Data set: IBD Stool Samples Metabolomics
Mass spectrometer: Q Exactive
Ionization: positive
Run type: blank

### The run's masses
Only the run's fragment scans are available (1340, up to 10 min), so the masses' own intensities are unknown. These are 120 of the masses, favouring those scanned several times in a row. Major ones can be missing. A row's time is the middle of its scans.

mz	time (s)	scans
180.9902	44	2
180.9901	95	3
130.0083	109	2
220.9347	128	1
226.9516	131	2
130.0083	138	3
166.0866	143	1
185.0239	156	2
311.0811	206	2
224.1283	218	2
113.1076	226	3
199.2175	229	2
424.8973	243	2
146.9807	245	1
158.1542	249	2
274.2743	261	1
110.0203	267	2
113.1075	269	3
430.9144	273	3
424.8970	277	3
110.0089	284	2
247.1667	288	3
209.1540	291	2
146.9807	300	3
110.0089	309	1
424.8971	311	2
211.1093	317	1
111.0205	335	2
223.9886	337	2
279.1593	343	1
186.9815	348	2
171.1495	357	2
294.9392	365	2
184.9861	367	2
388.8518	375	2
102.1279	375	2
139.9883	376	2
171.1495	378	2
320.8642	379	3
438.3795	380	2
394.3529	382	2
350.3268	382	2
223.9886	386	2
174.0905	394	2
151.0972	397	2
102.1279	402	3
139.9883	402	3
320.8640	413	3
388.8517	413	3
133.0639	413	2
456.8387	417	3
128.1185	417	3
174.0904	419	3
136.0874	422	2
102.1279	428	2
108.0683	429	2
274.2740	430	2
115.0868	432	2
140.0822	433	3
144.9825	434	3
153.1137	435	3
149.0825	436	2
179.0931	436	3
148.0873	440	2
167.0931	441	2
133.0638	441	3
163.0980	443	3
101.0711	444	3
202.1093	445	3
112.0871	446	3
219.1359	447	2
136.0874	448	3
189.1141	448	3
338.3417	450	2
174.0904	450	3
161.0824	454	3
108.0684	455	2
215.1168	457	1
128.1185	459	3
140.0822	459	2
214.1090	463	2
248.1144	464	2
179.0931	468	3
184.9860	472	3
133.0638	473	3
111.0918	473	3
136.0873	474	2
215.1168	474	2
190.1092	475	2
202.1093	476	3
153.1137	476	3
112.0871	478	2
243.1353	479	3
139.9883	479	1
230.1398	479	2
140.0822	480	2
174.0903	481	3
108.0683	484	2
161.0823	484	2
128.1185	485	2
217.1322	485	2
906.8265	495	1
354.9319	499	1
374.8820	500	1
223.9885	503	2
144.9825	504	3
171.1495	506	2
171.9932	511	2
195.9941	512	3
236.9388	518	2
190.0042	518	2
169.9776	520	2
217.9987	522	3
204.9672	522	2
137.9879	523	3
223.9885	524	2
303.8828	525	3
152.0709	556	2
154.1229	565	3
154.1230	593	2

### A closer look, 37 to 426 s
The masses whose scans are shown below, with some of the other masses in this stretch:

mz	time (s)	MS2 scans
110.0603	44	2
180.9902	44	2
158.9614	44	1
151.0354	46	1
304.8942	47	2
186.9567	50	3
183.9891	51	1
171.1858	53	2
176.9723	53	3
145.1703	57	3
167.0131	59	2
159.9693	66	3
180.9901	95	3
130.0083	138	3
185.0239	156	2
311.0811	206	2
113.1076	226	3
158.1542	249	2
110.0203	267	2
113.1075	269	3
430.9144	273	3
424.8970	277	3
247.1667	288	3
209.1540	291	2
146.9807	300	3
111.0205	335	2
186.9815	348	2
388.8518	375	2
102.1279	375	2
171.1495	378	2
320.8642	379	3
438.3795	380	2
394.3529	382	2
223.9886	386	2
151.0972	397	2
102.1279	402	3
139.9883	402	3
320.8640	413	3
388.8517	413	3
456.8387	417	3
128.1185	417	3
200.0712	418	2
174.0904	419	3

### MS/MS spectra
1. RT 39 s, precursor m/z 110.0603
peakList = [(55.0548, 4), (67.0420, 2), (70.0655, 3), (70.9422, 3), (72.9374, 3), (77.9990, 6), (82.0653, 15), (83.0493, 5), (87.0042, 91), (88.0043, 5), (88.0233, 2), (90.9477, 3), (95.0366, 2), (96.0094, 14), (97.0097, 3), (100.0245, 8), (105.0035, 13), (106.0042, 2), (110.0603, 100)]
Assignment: Ion formula probably C6H8NO+. This scan alone may not settle the call. Much of the strong signal is not assigned to this ion.

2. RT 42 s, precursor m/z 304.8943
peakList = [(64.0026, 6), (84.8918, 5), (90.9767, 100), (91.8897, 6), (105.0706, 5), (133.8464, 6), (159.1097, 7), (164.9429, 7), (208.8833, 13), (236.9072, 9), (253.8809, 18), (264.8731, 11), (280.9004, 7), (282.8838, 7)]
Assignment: Reads as inorganic or metal-containing ion. (p = 0.80)

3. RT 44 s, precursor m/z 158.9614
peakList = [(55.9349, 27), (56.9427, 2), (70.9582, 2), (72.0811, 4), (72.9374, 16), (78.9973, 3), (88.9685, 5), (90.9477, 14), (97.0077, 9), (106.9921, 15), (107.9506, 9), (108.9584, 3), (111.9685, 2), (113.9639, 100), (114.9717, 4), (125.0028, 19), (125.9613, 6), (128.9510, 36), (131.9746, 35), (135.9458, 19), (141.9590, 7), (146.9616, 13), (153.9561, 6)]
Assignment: Reads as salt cluster ion. (p = 0.80)

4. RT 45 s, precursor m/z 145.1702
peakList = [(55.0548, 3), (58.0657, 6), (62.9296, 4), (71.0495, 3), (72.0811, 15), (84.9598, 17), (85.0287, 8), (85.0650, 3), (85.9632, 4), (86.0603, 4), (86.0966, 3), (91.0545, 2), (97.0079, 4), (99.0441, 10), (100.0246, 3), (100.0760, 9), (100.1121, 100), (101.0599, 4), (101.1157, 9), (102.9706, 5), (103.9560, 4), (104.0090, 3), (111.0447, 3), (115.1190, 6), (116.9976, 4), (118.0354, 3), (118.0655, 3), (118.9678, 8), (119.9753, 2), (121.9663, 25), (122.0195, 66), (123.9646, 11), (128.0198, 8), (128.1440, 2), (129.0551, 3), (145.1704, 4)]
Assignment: Likely formula C8H20N2 ([M+H]+, ion C8H21N2+).

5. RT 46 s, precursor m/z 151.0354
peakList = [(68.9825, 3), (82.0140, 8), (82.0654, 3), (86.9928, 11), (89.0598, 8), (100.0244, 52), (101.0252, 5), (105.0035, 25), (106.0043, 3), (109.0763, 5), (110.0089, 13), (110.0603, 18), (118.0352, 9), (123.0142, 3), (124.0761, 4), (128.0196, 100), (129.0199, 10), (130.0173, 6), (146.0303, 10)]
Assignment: Probably not a sample metabolite as such: magnesium adduct ion, MgC5H7N2O2+. (p = 0.79)

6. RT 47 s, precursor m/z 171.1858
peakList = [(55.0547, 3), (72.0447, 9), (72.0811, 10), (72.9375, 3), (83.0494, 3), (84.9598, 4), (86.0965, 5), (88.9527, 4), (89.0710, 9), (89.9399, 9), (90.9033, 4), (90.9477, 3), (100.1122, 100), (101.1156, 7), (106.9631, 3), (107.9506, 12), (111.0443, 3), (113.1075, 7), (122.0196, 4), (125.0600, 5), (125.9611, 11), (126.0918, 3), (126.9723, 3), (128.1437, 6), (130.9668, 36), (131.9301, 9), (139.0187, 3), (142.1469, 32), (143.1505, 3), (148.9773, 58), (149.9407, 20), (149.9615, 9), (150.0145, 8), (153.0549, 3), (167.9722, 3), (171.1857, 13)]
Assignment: Likely formula C10H22N2 ([M+H]+, ion C10H23N2+). (p = 0.82).
Peak formulas, by exact mass: 171.1857 precursor | 128.1437 C8H18N+ (loss of C2H5N) | 113.1075 C6H13N2+ (loss of C4H10) | 100.1122 C6H14N+ (loss of C4H9N) | 86.0965 C5H12N+ (loss of C5H11N) | 72.0811 C4H10N+ (loss of C6H13N)

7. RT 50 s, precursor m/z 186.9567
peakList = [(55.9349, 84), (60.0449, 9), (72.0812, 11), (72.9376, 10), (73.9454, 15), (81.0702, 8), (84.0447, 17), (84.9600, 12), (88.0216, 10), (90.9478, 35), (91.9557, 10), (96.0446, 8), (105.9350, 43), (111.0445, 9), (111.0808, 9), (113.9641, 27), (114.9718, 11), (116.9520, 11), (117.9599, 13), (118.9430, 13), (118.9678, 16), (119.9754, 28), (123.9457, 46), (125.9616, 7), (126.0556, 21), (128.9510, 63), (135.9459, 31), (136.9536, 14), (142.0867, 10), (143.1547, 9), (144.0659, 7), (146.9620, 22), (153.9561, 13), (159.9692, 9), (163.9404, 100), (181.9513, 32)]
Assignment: Reads as inorganic or metal-containing ion. (p = 0.80)

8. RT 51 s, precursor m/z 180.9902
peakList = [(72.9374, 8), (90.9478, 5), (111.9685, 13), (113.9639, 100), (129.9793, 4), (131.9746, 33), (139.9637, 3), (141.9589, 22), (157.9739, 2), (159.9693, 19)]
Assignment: Reads as inorganic or metal-containing ion. (p = 0.80)

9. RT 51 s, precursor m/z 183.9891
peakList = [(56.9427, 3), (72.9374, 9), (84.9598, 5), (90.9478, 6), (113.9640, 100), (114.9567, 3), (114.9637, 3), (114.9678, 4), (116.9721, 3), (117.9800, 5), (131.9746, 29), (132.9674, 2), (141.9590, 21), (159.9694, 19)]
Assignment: Reads as inorganic or metal-containing ion. (p = 0.80)

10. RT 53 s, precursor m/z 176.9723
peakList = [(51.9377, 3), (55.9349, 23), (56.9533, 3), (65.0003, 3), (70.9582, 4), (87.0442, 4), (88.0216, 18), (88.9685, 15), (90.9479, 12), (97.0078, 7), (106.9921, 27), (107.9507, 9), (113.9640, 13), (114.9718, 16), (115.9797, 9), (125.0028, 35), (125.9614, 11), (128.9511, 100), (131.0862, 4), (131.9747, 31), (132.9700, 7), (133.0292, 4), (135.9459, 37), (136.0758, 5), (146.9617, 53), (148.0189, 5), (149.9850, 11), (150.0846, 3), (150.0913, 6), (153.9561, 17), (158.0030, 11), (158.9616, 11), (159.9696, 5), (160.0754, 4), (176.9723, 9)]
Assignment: Reads as inorganic or metal-containing ion. (p = 0.80)

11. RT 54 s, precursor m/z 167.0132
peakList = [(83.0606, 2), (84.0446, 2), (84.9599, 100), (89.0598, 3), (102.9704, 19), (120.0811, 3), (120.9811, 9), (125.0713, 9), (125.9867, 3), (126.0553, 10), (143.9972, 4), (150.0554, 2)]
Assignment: Probably not a sample metabolite as such: calcium adduct ion, CaC5H7N2O2+. (p = 0.65)

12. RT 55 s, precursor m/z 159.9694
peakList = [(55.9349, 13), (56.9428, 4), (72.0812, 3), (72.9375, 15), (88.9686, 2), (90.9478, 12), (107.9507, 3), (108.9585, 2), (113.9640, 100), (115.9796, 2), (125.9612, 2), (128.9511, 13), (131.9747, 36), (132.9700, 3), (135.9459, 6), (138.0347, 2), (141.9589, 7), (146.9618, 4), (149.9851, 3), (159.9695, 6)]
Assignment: Reads as inorganic or metal-containing ion. (p = 0.80)

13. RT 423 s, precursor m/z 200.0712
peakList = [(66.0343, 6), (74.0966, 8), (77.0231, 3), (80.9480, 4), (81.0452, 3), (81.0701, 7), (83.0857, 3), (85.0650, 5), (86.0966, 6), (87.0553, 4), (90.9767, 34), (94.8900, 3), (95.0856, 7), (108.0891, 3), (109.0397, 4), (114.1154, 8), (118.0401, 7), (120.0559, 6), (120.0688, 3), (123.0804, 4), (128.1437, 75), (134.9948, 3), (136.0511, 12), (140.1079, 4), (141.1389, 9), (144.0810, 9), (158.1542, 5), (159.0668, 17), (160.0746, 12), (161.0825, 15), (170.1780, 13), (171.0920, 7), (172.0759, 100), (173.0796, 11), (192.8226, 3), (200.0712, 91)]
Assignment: Mass differences fit CO to 172.0759. Fragments with one fitting formula: 159.0668 C8H7N4+, 144.0810 C10H10N+, 120.0559 C6H6N3+, 66.0343 C4H4N+.

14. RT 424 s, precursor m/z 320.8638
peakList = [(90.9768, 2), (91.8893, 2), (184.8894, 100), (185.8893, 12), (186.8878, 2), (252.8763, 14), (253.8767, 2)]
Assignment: Reads as inorganic or metal-containing ion. (p = 0.80)

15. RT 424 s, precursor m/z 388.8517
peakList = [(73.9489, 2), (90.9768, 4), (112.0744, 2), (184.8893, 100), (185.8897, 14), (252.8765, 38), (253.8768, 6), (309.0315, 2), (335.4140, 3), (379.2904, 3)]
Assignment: Reads as inorganic or metal-containing ion. (p = 0.80)

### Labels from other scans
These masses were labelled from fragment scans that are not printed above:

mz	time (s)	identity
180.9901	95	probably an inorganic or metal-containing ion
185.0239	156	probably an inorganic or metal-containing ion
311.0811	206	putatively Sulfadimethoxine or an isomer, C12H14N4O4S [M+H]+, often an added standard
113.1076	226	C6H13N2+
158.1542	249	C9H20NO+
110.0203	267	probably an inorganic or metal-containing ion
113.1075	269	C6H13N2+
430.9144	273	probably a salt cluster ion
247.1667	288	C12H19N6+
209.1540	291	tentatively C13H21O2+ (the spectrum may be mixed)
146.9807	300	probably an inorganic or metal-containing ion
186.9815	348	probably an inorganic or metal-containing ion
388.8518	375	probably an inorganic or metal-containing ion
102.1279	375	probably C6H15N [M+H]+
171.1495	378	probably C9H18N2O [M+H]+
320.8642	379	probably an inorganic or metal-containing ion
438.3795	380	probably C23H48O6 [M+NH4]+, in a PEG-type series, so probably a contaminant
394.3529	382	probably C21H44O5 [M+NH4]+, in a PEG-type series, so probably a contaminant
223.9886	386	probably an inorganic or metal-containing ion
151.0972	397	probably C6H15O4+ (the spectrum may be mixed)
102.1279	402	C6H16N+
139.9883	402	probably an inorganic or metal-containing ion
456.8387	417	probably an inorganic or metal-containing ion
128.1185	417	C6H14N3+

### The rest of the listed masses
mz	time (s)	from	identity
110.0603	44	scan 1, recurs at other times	tentatively C6H8NO+ (the spectrum may be mixed) (perhaps background, or a peak's tail)
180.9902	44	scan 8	probably an inorganic or metal-containing ion
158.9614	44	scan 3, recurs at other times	probably a salt cluster ion (perhaps background, or a peak's tail)
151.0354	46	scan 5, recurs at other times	probably a magnesium adduct ion (perhaps background, or a peak's tail)
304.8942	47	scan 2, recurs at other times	probably an inorganic or metal-containing ion (perhaps background, or a peak's tail)
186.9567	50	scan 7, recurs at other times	probably an inorganic or metal-containing ion (perhaps background, or a peak's tail)
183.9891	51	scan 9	probably an inorganic or metal-containing ion
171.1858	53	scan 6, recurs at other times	probably C10H22N2 [M+H]+ (perhaps background, or a peak's tail)
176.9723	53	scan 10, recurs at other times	probably an inorganic or metal-containing ion (perhaps background, or a peak's tail)
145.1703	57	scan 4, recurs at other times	probably C8H20N2 [M+H]+ (perhaps background, or a peak's tail)
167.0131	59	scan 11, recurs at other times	probably a calcium adduct ion (perhaps background, or a peak's tail)
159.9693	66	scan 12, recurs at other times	probably an inorganic or metal-containing ion (perhaps background, or a peak's tail)
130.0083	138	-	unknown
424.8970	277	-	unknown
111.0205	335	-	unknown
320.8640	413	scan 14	probably an inorganic or metal-containing ion
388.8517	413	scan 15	probably an inorganic or metal-containing ion
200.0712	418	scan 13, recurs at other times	unknown (perhaps background, or a peak's tail)
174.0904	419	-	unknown